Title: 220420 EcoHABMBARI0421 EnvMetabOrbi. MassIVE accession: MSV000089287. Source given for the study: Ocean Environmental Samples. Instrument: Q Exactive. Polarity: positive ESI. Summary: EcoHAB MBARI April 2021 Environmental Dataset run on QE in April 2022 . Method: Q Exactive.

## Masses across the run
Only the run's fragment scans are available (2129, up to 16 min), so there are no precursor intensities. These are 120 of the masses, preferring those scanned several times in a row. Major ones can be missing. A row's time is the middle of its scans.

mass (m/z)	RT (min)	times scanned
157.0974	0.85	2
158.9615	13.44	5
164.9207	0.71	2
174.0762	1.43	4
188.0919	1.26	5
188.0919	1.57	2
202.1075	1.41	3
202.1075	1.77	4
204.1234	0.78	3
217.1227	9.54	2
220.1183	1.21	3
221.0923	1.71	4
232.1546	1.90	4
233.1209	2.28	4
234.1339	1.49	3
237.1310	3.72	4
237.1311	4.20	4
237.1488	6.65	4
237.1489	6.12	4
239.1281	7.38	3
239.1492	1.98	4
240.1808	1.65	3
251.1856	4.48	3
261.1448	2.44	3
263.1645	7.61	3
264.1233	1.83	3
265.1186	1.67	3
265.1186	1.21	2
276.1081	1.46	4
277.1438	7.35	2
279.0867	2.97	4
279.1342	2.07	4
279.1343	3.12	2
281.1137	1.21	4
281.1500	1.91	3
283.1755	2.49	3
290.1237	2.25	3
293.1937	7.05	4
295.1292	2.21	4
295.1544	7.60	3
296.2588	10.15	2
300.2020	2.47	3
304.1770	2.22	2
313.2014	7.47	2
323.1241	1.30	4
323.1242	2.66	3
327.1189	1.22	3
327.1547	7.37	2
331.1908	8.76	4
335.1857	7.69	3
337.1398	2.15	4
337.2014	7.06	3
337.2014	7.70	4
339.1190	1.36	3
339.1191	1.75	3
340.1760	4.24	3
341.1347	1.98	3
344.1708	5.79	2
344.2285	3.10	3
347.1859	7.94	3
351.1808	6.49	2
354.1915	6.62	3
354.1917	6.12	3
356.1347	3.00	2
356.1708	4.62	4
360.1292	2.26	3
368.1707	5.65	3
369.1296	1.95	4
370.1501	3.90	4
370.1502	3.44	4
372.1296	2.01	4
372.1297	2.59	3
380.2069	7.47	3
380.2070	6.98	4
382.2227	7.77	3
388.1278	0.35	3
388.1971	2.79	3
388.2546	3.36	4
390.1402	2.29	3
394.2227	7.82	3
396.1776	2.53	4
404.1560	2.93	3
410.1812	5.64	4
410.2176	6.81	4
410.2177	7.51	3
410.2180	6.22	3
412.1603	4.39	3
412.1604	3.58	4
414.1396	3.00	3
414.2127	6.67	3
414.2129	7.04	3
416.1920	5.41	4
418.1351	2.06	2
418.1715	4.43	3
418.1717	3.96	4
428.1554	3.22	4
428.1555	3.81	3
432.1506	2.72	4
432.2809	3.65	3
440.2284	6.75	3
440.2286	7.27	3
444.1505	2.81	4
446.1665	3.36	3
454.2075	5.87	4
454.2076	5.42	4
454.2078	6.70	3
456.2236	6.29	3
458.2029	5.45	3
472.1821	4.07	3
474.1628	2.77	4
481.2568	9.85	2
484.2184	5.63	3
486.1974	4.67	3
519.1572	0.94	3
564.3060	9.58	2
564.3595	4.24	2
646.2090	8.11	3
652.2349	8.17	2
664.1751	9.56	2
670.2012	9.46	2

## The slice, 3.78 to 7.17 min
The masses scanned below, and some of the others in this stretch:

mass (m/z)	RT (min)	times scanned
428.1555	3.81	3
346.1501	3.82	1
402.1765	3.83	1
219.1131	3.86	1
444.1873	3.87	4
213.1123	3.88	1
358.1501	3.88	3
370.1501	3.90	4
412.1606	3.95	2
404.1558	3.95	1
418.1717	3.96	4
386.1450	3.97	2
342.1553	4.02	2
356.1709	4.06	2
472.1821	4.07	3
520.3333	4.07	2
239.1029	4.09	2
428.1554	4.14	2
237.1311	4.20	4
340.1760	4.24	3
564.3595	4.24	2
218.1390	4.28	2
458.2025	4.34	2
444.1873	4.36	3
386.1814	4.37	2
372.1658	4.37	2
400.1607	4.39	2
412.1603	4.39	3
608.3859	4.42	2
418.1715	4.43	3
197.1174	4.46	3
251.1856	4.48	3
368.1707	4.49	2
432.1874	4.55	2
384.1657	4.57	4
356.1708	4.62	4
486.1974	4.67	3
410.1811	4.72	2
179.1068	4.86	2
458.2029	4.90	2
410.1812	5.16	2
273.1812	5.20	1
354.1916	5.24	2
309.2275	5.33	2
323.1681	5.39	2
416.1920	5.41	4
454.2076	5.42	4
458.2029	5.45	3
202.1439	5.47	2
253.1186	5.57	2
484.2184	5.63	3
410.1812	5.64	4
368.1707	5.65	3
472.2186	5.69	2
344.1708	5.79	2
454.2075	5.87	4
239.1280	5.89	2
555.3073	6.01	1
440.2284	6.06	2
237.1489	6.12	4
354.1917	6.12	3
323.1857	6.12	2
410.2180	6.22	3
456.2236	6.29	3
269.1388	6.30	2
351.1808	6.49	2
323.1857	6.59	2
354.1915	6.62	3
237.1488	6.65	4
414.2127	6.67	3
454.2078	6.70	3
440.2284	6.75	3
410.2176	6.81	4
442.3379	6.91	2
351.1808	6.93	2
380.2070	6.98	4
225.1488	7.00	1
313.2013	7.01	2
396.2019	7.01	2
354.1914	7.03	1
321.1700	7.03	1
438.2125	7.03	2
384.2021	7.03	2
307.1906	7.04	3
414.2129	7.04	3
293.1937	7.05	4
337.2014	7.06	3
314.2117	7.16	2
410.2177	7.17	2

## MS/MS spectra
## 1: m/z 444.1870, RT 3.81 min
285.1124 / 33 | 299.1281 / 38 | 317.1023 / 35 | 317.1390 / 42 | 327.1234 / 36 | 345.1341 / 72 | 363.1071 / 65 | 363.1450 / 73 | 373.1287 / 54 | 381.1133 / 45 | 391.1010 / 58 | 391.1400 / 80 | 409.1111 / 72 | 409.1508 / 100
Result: The ion is C20H30NO10+.
Peak formulas, by exact mass: 285.1124 = C17H17O4+; 299.1281 = C18H19O4+; 317.1023 = C17H17O6+; 317.1390 = C18H21O5+; 327.1234 = C19H19O5+; 345.1341 = C19H21O6+; 363.1071 = C18H19O8+; 363.1450 = C19H23O7+; 373.1287 = C20H21O7+; 391.1400 = C20H23O8+ (2 H2O + NH3 lost); 409.1508 = C20H25O9+ (H2O + NH3 lost)

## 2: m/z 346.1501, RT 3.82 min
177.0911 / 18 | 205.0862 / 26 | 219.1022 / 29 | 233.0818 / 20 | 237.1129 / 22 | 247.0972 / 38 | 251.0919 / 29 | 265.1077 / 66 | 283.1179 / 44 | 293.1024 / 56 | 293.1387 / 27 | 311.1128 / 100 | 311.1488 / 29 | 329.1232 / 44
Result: Ion C15H24NO8+, likely [M+NH4]+ of C15H20O8; structure open.
Peak formulas, by exact mass: 177.0911 = C11H13O2+; 205.0862 = C12H13O3+; 219.1022 = C13H15O3+; 233.0818 = C13H13O4+; 237.1129 = C13H17O4+; 247.0972 = C14H15O4+; 251.0919 = C13H15O5+; 265.1077 = C14H17O5+; 283.1179 = C14H19O6+ (CH5NO2 lost); 293.1024 = C15H17O6+ (2 H2O + NH3 lost); 311.1128 = C15H19O7+ (H2O + NH3 lost); 329.1232 = C15H21O8+ (NH3 lost)

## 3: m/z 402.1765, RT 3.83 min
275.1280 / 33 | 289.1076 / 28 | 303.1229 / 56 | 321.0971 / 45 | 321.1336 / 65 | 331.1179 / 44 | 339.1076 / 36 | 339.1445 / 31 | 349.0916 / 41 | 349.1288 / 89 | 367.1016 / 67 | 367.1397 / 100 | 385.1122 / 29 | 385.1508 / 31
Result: Ion C18H28NO9+, likely [M+NH4]+ of C18H24O9; structure open.
Peak formulas, by exact mass: 275.1280 = C16H19O4+; 289.1076 = C16H17O5+; 303.1229 = C17H19O5+; 321.0971 = C16H17O7+; 321.1336 = C17H21O6+; 331.1179 = C18H19O6+; 339.1076 = C16H19O8+; 339.1445 = C17H23O7+ (CH5NO2 lost); 349.1288 = C18H21O7+ (2 H2O + NH3 lost); 367.1397 = C18H23O8+ (H2O + NH3 lost); 385.1508 = C18H25O9+ (NH3 lost)

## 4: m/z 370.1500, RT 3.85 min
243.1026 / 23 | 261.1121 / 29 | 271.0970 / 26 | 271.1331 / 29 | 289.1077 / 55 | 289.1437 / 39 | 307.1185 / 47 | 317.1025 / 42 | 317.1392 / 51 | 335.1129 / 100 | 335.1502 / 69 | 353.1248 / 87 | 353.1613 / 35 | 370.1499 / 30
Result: The ion is C17H24NO8+.
Peak formulas, by exact mass: 243.1026 = C15H15O3+; 261.1121 = C15H17O4+; 271.0970 = C16H15O4+; 289.1077 = C16H17O5+; 307.1185 = C16H19O6+ (CH5NO2 lost); 317.1025 = C17H17O6+ (2 H2O + NH3 lost); 335.1129 = C17H19O7+ (H2O + NH3 lost); 353.1248 = C17H21O8+ (NH3 lost); 370.1499 = precursor

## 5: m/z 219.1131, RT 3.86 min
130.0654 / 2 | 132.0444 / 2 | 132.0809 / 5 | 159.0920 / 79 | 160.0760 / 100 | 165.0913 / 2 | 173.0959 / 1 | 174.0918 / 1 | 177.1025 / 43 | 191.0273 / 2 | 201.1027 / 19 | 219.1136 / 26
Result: Ion C12H15N2O2+, likely [M+H]+ of C12H14N2O2; structure open.
Peak formulas, by exact mass: 132.0809 = C9H10N+ (C3H5NO2 lost); 159.0920 = C10H11N2+ (C2H4O2 lost); 160.0760 = C10H10NO+ (C2H5NO lost); 177.1025 = C10H13N2O+ (C2H2O lost); 201.1027 = C12H13N2O+ (H2O lost); 219.1136 = precursor
Structure candidates for C12H14N2O2 [M+H]+, most likely first: N-Acetylserotonin, CC(=O)NCCc1c[nH]c2ccc(O)cc12 0.11; 3a-acetoxyl-1,2,3,3a,8,8a-hexahydropyrrolo-[2,3-b]indol, CC(=O)OC12CCNC1Nc1ccccc12 0.03; not listed 0.86

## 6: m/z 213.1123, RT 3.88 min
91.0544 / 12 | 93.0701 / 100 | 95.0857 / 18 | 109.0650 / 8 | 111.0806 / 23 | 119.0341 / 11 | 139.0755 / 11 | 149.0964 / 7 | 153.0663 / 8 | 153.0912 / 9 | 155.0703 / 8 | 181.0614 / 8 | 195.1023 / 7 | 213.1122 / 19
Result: The ion is C11H17O4+.
Peak formulas, by exact mass: 91.0544 = C7H7+; 93.0701 = C7H9+; 95.0857 = C7H11+; 109.0650 = C7H9O+; 111.0806 = C7H11O+; 119.0341 = C4H7O4+ (C7H10 lost); 139.0755 = C8H11O2+ (C3H6O2 lost); 149.0964 = C10H13O+ (CH2O2 + H2O lost); 153.0912 = C9H13O2+ (C2H4O2 lost); 155.0703 = C8H11O3+ (C3H6O lost); 195.1023 = C11H15O3+ (H2O lost); 213.1122 = precursor

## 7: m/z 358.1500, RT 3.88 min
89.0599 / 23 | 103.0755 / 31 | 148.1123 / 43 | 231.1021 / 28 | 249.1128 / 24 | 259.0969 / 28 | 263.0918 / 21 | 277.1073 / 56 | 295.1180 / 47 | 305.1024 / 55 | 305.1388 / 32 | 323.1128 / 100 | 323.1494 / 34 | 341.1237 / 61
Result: The ion is C16H24NO8+.
Peak formulas, by exact mass: 89.0599 = C4H9O2+; 103.0755 = C5H11O2+; 231.1021 = C14H15O3+; 249.1128 = C14H17O4+; 259.0969 = C15H15O4+; 263.0918 = C14H15O5+; 277.1073 = C15H17O5+; 295.1180 = C15H19O6+ (CH5NO2 lost); 305.1024 = C16H17O6+ (2 H2O + NH3 lost); 323.1128 = C16H19O7+ (H2O + NH3 lost); 341.1237 = C16H21O8+ (NH3 lost)

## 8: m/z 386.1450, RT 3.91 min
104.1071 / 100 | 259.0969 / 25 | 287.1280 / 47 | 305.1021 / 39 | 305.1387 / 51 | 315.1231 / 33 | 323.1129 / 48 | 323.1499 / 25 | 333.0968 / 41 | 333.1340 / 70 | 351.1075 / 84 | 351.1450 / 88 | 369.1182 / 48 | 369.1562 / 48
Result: The ion is C17H24NO9+.
Peak formulas, by exact mass: 259.0969 = C15H15O4+; 305.1021 = C16H17O6+; 323.1129 = C16H19O7+ (CH5NO2 lost); 333.0968 = C17H17O7+ (2 H2O + NH3 lost); 351.1075 = C17H19O8+ (H2O + NH3 lost); 369.1182 = C17H21O9+ (NH3 lost)

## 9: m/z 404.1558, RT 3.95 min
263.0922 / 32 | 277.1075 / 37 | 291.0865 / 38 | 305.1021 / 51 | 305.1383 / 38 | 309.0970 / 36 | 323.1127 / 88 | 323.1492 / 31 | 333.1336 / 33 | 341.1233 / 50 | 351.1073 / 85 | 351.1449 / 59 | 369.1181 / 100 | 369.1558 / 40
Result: The ion is C17H26NO10+.
Peak formulas, by exact mass: 263.0922 = C14H15O5+; 277.1075 = C15H17O5+; 291.0865 = C15H15O6+; 305.1021 = C16H17O6+; 309.0970 = C15H17O7+; 323.1127 = C16H19O7+; 341.1233 = C16H21O8+ (CH5NO2 lost); 351.1073 = C17H19O8+ (2 H2O + NH3 lost); 369.1181 = C17H21O9+ (H2O + NH3 lost)

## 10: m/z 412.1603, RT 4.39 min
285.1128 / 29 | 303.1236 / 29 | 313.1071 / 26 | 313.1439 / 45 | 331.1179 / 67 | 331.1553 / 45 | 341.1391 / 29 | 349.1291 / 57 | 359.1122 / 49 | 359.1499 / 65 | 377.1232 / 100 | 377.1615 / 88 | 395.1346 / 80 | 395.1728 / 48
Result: Ion C19H26NO9+, likely [M+NH4]+ of C19H22O9; structure open.
Peak formulas, by exact mass: 285.1128 = C17H17O4+; 303.1236 = C17H19O5+; 313.1071 = C18H17O5+; 331.1179 = C18H19O6+; 349.1291 = C18H21O7+ (CH5NO2 lost); 359.1122 = C19H19O7+ (2 H2O + NH3 lost); 377.1232 = C19H21O8+ (H2O + NH3 lost); 395.1346 = C19H23O9+ (NH3 lost)

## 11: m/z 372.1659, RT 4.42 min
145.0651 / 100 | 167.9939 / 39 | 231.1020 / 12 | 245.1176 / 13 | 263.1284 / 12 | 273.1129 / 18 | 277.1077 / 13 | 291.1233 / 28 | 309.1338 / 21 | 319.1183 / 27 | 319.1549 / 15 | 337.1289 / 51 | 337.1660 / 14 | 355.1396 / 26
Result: The ion is C17H26NO8+.
Peak formulas, by exact mass: 145.0651 = C10H9O+; 231.1020 = C14H15O3+; 245.1176 = C15H17O3+; 263.1284 = C15H19O4+; 273.1129 = C16H17O4+; 277.1077 = C15H17O5+; 291.1233 = C16H19O5+; 309.1338 = C16H21O6+ (CH5NO2 lost); 319.1183 = C17H19O6+ (2 H2O + NH3 lost); 337.1289 = C17H21O7+ (H2O + NH3 lost); 355.1396 = C17H23O8+ (NH3 lost)

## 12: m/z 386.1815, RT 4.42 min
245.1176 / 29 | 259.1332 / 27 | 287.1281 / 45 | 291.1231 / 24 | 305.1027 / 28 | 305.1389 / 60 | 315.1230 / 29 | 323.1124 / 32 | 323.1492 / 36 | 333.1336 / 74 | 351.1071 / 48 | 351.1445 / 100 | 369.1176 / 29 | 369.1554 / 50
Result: Ion C18H28NO8+, likely [M+NH4]+ of C18H24O8; structure open.
Peak formulas, by exact mass: 245.1176 = C15H17O3+; 259.1332 = C16H19O3+; 287.1281 = C17H19O4+; 291.1231 = C16H19O5+; 305.1027 = C16H17O6+; 305.1389 = C17H21O5+; 315.1230 = C18H19O5+; 323.1124 = C16H19O7+; 323.1492 = C17H23O6+ (CH5NO2 lost); 333.1336 = C18H21O6+ (2 H2O + NH3 lost); 351.1445 = C18H23O7+ (H2O + NH3 lost); 369.1554 = C18H25O8+ (NH3 lost)

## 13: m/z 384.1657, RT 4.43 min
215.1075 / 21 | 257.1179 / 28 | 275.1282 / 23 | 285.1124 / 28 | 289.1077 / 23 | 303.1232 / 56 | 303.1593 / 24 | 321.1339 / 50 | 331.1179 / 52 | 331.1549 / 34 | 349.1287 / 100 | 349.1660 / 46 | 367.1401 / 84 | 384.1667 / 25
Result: The ion is C18H26NO8+.
Peak formulas, by exact mass: 215.1075 = C14H15O2+; 257.1179 = C16H17O3+; 275.1282 = C16H19O4+; 285.1124 = C17H17O4+; 289.1077 = C16H17O5+; 303.1232 = C17H19O5+; 321.1339 = C17H21O6+ (CH5NO2 lost); 331.1179 = C18H19O6+ (2 H2O + NH3 lost); 349.1287 = C18H21O7+ (H2O + NH3 lost); 367.1401 = C18H23O8+ (NH3 lost); 384.1667 = precursor

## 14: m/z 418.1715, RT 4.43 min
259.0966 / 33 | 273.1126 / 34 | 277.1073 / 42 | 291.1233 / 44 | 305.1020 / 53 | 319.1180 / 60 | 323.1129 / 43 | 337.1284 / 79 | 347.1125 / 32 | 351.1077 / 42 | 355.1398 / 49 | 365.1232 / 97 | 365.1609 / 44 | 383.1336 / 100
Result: Ion C18H28NO10+, likely [M+NH4]+ of C18H24O10; structure open.
Peak formulas, by exact mass: 259.0966 = C15H15O4+; 273.1126 = C16H17O4+; 277.1073 = C15H17O5+; 291.1233 = C16H19O5+; 305.1020 = C16H17O6+; 319.1180 = C17H19O6+; 323.1129 = C16H19O7+; 337.1284 = C17H21O7+; 347.1125 = C18H19O7+; 351.1077 = C17H19O8+; 355.1398 = C17H23O8+ (CH5NO2 lost); 365.1232 = C18H21O8+ (2 H2O + NH3 lost); 383.1336 = C18H23O9+ (H2O + NH3 lost)

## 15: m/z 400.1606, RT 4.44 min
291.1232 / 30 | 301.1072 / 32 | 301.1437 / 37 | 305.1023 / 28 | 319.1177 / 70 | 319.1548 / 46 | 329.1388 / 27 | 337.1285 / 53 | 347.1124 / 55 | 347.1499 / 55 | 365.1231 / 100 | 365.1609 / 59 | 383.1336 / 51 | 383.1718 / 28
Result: Ion C18H26NO9+, likely [M+NH4]+ of C18H22O9; structure open.
Peak formulas, by exact mass: 291.1232 = C16H19O5+; 301.1072 = C17H17O5+; 305.1023 = C16H17O6+; 319.1177 = C17H19O6+; 337.1285 = C17H21O7+ (CH5NO2 lost); 347.1124 = C18H19O7+ (2 H2O + NH3 lost); 365.1231 = C18H21O8+ (H2O + NH3 lost); 383.1336 = C18H23O9+ (NH3 lost)

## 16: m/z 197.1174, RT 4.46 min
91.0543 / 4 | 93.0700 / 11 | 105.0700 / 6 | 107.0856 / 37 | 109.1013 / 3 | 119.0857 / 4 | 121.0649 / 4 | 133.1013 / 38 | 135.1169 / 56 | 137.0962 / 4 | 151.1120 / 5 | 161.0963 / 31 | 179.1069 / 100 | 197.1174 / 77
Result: Putatively Loliolide (C11H16O3, [M+H]+): C12=CC(=O)OC1(C)CC(O)CC2(C)C.
Peak formulas, by exact mass: 91.0543 = C7H7+; 93.0700 = C7H9+; 105.0700 = C8H9+ (C3H8O3 lost); 107.0856 = C8H11+ (C3H6O3 lost); 109.1013 = C8H13+ (C3H4O3 lost); 119.0857 = C9H11+ (C2H6O3 lost); 121.0649 = C8H9O+ (C3H8O2 lost); 133.1013 = C10H13+ (CH2O2 + H2O lost); 135.1169 = C10H15+ (CH2O3 lost); 137.0962 = C9H13O+ (C2H4O2 lost); 151.1120 = C10H15O+ (CH2O2 lost); 161.0963 = C11H13O+ (2 H2O lost); 179.1069 = C11H15O2+ (H2O lost); 197.1174 = precursor

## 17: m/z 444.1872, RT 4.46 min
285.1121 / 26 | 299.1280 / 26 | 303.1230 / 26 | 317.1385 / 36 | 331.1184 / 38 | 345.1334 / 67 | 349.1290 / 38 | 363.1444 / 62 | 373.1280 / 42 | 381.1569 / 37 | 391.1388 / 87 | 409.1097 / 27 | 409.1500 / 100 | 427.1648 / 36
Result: Ion C20H30NO10+, likely [M+NH4]+ of C20H26O10; structure open.
Peak formulas, by exact mass: 285.1121 = C17H17O4+; 299.1280 = C18H19O4+; 303.1230 = C17H19O5+; 317.1385 = C18H21O5+; 331.1184 = C18H19O6+; 345.1334 = C19H21O6+; 349.1290 = C18H21O7+; 363.1444 = C19H23O7+; 373.1280 = C20H21O7+; 391.1388 = C20H23O8+ (2 H2O + NH3 lost); 409.1500 = C20H25O9+ (H2O + NH3 lost)

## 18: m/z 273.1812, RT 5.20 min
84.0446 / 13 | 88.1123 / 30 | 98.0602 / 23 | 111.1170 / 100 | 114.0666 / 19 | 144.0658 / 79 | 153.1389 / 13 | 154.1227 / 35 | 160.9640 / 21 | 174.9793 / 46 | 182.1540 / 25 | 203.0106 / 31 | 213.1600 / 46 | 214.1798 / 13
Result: Best ion formula, uncertain: C13H25N2O4+.
Peak formulas, by exact mass: 84.0446 = C4H6NO+; 88.1123 = C5H14N+; 98.0602 = C5H8NO+; 111.1170 = C8H15+; 144.0658 = C6H10NO3+; 153.1389 = C9H17N2+; 154.1227 = C9H16NO+; 182.1540 = C11H20NO+ (C2H5NO3 lost); 213.1600 = C11H21N2O2+ (C2H4O2 lost); 214.1798 = C12H24NO2+ (CHNO2 lost)

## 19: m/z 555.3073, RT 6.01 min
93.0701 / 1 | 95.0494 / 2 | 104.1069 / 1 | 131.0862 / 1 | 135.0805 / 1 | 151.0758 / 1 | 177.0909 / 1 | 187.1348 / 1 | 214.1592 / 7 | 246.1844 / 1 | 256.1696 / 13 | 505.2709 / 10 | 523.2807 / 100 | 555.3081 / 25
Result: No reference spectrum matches. Tentative formulas, best first: C31H43N2O7+ 0.71. Assuming C31H43N2O7+: peaks explained: 523.2807 C30H39N2O6+, 505.2709 C30H37N2O5+, 256.1696 C17H22NO+, 214.1592 C15H20N+. Neutral losses: CH4O to 523.2807.

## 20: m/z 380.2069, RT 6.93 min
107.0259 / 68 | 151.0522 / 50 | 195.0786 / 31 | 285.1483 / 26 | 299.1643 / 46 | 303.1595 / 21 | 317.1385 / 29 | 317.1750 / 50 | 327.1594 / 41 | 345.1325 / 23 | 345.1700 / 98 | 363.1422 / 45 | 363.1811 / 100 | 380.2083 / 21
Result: Ion C20H30NO6+, likely [M+NH4]+ of C20H26O6; structure open.
Peak formulas, by exact mass: 285.1483 = C18H21O3+; 299.1643 = C19H23O3+; 303.1595 = C18H23O4+ (C2H7NO2 lost); 317.1385 = C18H21O5+; 317.1750 = C19H25O4+ (CH5NO2 lost); 327.1594 = C20H23O4+ (2 H2O + NH3 lost); 345.1700 = C20H25O5+ (H2O + NH3 lost); 363.1811 = C20H27O6+ (NH3 lost); 380.2083 = precursor

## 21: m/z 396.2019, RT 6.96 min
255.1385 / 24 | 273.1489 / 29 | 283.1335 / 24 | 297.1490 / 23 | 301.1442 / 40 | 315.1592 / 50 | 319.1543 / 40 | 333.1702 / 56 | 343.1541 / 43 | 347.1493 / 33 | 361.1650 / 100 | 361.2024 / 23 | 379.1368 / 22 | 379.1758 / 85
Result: Ion C20H30NO7+, likely [M+NH4]+ of C20H26O7; structure open.
Peak formulas, by exact mass: 255.1385 = C17H19O2+; 273.1489 = C17H21O3+; 283.1335 = C18H19O3+; 297.1490 = C19H21O3+; 301.1442 = C18H21O4+; 315.1592 = C19H23O4+; 319.1543 = C18H23O5+ (C2H7NO2 lost); 333.1702 = C19H25O5+ (CH5NO2 lost); 343.1541 = C20H23O5+ (2 H2O + NH3 lost); 347.1493 = C19H23O6+; 361.1650 = C20H25O6+ (H2O + NH3 lost); 379.1758 = C20H27O7+ (NH3 lost)

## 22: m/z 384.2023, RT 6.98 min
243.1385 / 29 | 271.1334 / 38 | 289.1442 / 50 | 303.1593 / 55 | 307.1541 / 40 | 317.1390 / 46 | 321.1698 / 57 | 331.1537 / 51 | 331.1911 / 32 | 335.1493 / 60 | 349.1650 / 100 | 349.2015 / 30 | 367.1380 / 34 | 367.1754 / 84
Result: Ion C19H30NO7+, likely [M+NH4]+ of C19H26O7; structure open.
Peak formulas, by exact mass: 243.1385 = C16H19O2+; 271.1334 = C17H19O3+; 289.1442 = C17H21O4+; 303.1593 = C18H23O4+; 307.1541 = C17H23O5+ (C2H7NO2 lost); 317.1390 = C18H21O5+; 321.1698 = C18H25O5+ (CH5NO2 lost); 331.1537 = C19H23O5+ (2 H2O + NH3 lost); 335.1493 = C18H23O6+; 349.1650 = C19H25O6+ (H2O + NH3 lost); 367.1754 = C19H27O7+ (NH3 lost)

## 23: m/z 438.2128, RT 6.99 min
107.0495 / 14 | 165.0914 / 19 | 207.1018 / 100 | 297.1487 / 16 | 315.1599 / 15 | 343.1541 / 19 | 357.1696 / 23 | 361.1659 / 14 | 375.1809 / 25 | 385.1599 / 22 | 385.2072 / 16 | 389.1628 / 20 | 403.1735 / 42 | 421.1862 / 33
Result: Ion C22H32NO8+, likely [M+NH4]+ of C22H28O8; structure open.
Peak formulas, by exact mass: 107.0495 = C7H7O+; 165.0914 = C10H13O2+; 207.1018 = C12H15O3+; 297.1487 = C19H21O3+; 315.1599 = C19H23O4+; 343.1541 = C20H23O5+; 357.1696 = C21H25O5+; 361.1659 = C20H25O6+ (C2H7NO2 lost); 375.1809 = C21H27O6+ (CH5NO2 lost); 421.1862 = C22H29O8+ (NH3 lost)

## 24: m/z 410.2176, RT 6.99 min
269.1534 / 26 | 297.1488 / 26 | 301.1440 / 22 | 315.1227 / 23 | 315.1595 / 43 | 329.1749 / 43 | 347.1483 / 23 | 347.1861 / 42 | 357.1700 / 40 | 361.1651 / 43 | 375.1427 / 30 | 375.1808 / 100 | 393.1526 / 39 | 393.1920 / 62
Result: Ion C21H32NO7+, likely [M+NH4]+ of C21H28O7; structure open.
Peak formulas, by exact mass: 269.1534 = C18H21O2+; 297.1488 = C19H21O3+; 301.1440 = C18H21O4+; 315.1227 = C18H19O5+; 315.1595 = C19H23O4+; 329.1749 = C20H25O4+; 347.1861 = C20H27O5+ (CH5NO2 lost); 357.1700 = C21H25O5+ (2 H2O + NH3 lost); 361.1651 = C20H25O6+; 375.1808 = C21H27O6+ (H2O + NH3 lost); 393.1920 = C21H29O7+ (NH3 lost)

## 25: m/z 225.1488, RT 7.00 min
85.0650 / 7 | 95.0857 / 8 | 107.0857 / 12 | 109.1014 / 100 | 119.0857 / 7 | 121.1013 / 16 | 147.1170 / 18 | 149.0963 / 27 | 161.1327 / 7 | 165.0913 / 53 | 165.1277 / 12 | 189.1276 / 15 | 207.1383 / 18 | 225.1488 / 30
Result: Ion C13H21O3+, likely [M+H]+ of C13H20O3; structure open.
Peak formulas, by exact mass: 85.0650 = C5H9O+; 95.0857 = C7H11+; 107.0857 = C8H11+; 109.1014 = C8H13+; 119.0857 = C9H11+; 121.1013 = C9H13+; 147.1170 = C11H15+ (C2H6O3 lost); 149.0963 = C10H13O+ (C3H8O2 lost); 161.1327 = C12H17+ (CH2O2 + H2O lost); 165.0913 = C10H13O2+ (C3H8O lost); 165.1277 = C11H17O+ (C2H4O2 lost); 189.1276 = C13H17O+ (2 H2O lost); 207.1383 = C13H19O2+ (H2O lost); 225.1488 = precursor

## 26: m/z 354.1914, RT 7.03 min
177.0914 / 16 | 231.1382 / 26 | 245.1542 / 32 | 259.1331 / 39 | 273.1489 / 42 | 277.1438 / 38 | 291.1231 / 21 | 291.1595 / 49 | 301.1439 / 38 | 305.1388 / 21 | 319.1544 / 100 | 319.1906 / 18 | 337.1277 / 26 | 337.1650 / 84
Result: Ion C18H28NO6+, likely [M+NH4]+ of C18H24O6; structure open.
Peak formulas, by exact mass: 177.0914 = C11H13O2+; 231.1382 = C15H19O2+; 245.1542 = C16H21O2+; 259.1331 = C16H19O3+; 273.1489 = C17H21O3+; 277.1438 = C16H21O4+ (C2H7NO2 lost); 291.1231 = C16H19O5+; 291.1595 = C17H23O4+ (CH5NO2 lost); 301.1439 = C18H21O4+ (2 H2O + NH3 lost); 305.1388 = C17H21O5+; 319.1544 = C18H23O5+ (H2O + NH3 lost); 337.1650 = C18H25O6+ (NH3 lost)

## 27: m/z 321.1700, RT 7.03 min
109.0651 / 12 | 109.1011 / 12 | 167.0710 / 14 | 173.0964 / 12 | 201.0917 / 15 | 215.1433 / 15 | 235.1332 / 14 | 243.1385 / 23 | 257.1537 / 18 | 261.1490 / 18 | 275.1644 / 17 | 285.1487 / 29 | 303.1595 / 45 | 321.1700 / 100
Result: The ion is C18H25O5+.
Peak formulas, by exact mass: 109.0651 = C7H9O+; 109.1011 = C8H13+; 167.0710 = C9H11O3+; 173.0964 = C12H13O+; 201.0917 = C13H13O2+; 215.1433 = C15H19O+; 235.1332 = C14H19O3+ (C4H6O2 lost); 243.1385 = C16H19O2+ (C2H6O3 lost); 257.1537 = C17H21O2+ (CH2O2 + H2O lost); 261.1490 = C16H21O3+ (C2H4O2 lost); 275.1644 = C17H23O3+ (CH2O2 lost); 285.1487 = C18H21O3+ (2 H2O lost); 303.1595 = C18H23O4+ (H2O lost); 321.1700 = precursor

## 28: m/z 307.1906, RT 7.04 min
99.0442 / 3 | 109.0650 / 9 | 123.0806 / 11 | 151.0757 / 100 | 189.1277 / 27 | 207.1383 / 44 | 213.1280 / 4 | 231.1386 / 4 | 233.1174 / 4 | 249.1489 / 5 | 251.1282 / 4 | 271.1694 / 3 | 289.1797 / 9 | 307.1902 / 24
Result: The ion is C18H27O4+.
Peak formulas, by exact mass: 109.0650 = C7H9O+; 123.0806 = C8H11O+; 151.0757 = C9H11O2+; 189.1277 = C13H17O+; 207.1383 = C13H19O2+; 213.1280 = C15H17O+; 249.1489 = C15H21O3+ (C3H6O lost); 289.1797 = C18H25O3+ (H2O lost); 307.1902 = precursor

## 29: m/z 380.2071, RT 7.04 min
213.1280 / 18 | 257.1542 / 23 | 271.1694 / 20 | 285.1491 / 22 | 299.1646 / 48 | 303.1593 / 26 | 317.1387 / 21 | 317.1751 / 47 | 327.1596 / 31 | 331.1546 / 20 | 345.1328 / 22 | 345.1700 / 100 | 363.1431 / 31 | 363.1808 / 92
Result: Ion C20H30NO6+, likely [M+NH4]+ of C20H26O6; structure open.
Peak formulas, by exact mass: 213.1280 = C15H17O+; 257.1542 = C17H21O2+; 271.1694 = C18H23O2+; 285.1491 = C18H21O3+; 299.1646 = C19H23O3+; 303.1593 = C18H23O4+ (C2H7NO2 lost); 317.1387 = C18H21O5+; 317.1751 = C19H25O4+ (CH5NO2 lost); 327.1596 = C20H23O4+ (2 H2O + NH3 lost); 331.1546 = C19H23O5+; 345.1700 = C20H25O5+ (H2O + NH3 lost); 363.1808 = C20H27O6+ (NH3 lost)

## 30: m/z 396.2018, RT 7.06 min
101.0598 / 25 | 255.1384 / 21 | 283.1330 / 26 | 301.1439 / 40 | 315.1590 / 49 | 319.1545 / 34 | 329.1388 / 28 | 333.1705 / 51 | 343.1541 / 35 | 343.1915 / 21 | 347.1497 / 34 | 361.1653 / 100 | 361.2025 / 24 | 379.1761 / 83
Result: Ion C20H30NO7+, likely [M+NH4]+ of C20H26O7; structure open.
Peak formulas, by exact mass: 101.0598 = C5H9O2+; 255.1384 = C17H19O2+; 283.1330 = C18H19O3+; 301.1439 = C18H21O4+; 315.1590 = C19H23O4+; 319.1545 = C18H23O5+ (C2H7NO2 lost); 329.1388 = C19H21O5+; 333.1705 = C19H25O5+ (CH5NO2 lost); 343.1541 = C20H23O5+ (2 H2O + NH3 lost); 347.1497 = C19H23O6+; 361.1653 = C20H25O6+ (H2O + NH3 lost); 379.1761 = C20H27O7+ (NH3 lost)

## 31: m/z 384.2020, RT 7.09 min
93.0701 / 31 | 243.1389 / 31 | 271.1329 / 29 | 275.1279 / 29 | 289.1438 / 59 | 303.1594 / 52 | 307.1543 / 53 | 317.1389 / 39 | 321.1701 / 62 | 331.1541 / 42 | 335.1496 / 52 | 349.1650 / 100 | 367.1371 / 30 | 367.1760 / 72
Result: Ion C19H30NO7+, likely [M+NH4]+ of C19H26O7; structure open.
Peak formulas, by exact mass: 93.0701 = C7H9+; 243.1389 = C16H19O2+; 271.1329 = C17H19O3+; 275.1279 = C16H19O4+; 289.1438 = C17H21O4+; 303.1594 = C18H23O4+; 307.1543 = C17H23O5+ (C2H7NO2 lost); 317.1389 = C18H21O5+; 321.1701 = C18H25O5+ (CH5NO2 lost); 331.1541 = C19H23O5+ (2 H2O + NH3 lost); 335.1496 = C18H23O6+; 349.1650 = C19H25O6+ (H2O + NH3 lost); 367.1760 = C19H27O7+ (NH3 lost)

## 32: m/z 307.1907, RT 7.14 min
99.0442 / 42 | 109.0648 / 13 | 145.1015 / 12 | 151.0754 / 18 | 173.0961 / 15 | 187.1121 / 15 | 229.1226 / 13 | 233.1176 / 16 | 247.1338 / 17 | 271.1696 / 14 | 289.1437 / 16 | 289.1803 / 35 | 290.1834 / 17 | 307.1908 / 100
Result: The ion is C18H27O4+.
Peak formulas, by exact mass: 99.0442 = C5H7O2+; 109.0648 = C7H9O+; 145.1015 = C11H13+; 151.0754 = C9H11O2+; 173.0961 = C12H13O+; 187.1121 = C13H15O+; 229.1226 = C15H17O2+; 233.1176 = C14H17O3+ (C4H10O lost); 247.1338 = C15H19O3+ (C3H8O lost); 271.1696 = C18H23O2+ (2 H2O lost); 289.1803 = C18H25O3+ (H2O lost); 307.1908 = precursor

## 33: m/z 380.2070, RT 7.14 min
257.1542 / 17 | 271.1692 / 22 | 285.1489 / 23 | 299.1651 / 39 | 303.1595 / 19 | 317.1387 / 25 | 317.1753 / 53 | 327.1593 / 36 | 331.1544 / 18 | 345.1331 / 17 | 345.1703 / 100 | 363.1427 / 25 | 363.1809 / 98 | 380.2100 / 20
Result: Ion C20H30NO6+, likely [M+NH4]+ of C20H26O6; structure open.
Peak formulas, by exact mass: 257.1542 = C17H21O2+; 271.1692 = C18H23O2+; 285.1489 = C18H21O3+; 299.1651 = C19H23O3+; 303.1595 = C18H23O4+ (C2H7NO2 lost); 317.1387 = C18H21O5+; 317.1753 = C19H25O4+ (CH5NO2 lost); 327.1593 = C20H23O4+ (2 H2O + NH3 lost); 331.1544 = C19H23O5+; 345.1703 = C20H25O5+ (H2O + NH3 lost); 363.1809 = C20H27O6+ (NH3 lost); 380.2100 = precursor

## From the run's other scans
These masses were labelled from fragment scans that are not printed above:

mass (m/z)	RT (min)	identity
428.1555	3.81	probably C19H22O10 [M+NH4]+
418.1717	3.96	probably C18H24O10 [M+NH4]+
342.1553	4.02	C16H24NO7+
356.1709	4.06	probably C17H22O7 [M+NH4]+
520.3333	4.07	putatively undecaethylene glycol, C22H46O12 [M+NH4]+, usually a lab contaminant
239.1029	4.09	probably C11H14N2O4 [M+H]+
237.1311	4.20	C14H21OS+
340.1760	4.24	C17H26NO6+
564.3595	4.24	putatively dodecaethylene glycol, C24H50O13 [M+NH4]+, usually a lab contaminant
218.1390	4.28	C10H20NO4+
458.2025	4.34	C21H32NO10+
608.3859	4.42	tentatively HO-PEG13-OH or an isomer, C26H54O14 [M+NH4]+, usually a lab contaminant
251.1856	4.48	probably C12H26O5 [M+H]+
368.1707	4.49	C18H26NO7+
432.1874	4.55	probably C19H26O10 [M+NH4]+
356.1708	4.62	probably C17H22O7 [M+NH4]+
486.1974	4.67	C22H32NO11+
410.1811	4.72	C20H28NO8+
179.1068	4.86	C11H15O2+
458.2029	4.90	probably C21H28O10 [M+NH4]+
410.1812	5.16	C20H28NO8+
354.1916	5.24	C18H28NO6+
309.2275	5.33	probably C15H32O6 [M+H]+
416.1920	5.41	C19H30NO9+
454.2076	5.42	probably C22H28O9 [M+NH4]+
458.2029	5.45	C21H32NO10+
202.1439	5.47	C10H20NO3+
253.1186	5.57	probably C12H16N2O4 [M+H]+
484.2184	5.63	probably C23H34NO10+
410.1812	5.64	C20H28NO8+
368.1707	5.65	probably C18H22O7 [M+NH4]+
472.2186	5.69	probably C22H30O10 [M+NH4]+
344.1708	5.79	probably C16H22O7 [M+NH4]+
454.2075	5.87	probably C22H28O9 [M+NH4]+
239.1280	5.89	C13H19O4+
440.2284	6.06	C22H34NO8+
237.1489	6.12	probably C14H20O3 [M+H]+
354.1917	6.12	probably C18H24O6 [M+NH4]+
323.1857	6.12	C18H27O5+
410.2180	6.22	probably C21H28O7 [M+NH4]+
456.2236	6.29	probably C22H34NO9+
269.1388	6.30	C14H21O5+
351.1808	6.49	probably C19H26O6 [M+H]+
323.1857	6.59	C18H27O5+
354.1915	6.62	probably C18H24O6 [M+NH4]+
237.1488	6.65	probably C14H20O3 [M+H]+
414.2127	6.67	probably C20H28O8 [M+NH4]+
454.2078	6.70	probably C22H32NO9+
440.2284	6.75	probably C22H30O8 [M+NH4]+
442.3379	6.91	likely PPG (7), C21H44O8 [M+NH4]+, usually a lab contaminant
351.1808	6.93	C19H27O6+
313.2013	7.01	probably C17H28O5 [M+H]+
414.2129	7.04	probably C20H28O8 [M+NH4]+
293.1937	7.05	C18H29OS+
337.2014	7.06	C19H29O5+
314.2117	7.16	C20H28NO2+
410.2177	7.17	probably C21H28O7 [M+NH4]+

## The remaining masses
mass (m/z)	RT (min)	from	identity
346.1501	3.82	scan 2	probably C15H20O8 [M+NH4]+
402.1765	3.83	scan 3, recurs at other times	probably C18H24O9 [M+NH4]+ (perhaps background, or a peak's tail)
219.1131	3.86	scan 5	probably C12H14N2O2 [M+H]+
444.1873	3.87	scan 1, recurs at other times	C20H30NO10+ (perhaps background, or a peak's tail)
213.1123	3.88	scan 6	C11H17O4+
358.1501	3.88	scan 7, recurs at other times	C16H24NO8+ (perhaps background, or a peak's tail)
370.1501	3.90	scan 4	C17H24NO8+
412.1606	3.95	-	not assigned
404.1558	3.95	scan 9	C17H26NO10+
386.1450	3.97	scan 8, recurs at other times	C17H24NO9+ (perhaps background, or a peak's tail)
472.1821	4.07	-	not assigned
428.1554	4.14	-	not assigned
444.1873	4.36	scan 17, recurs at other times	probably C20H26O10 [M+NH4]+ (perhaps background, or a peak's tail)
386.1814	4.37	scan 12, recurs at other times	probably C18H24O8 [M+NH4]+ (perhaps background, or a peak's tail)
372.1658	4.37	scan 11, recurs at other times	C17H26NO8+ (perhaps background, or a peak's tail)
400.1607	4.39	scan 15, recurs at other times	probably C18H22O9 [M+NH4]+ (perhaps background, or a peak's tail)
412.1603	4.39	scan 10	probably C19H22O9 [M+NH4]+
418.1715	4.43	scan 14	probably C18H24O10 [M+NH4]+
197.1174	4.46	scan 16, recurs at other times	putatively Loliolide, C11H16O3 [M+H]+ (perhaps background, or a peak's tail)
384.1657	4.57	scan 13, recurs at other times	C18H26NO8+ (perhaps background, or a peak's tail)
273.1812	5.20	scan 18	tentatively C13H25N2O4+
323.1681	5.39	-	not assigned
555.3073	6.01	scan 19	not assigned
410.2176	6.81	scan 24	probably C21H28O7 [M+NH4]+
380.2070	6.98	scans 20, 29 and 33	probably C20H26O6 [M+NH4]+
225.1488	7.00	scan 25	probably C13H20O3 [M+H]+
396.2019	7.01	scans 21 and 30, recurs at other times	probably C20H26O7 [M+NH4]+ (perhaps background, or a peak's tail)
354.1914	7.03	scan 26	probably C18H24O6 [M+NH4]+
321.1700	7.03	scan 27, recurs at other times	C18H25O5+ (perhaps background, or a peak's tail)
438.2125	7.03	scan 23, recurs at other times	probably C22H28O8 [M+NH4]+ (perhaps background, or a peak's tail)
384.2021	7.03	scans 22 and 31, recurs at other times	probably C19H26O7 [M+NH4]+ (perhaps background, or a peak's tail)
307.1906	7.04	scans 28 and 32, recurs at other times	C18H27O4+ (perhaps background, or a peak's tail)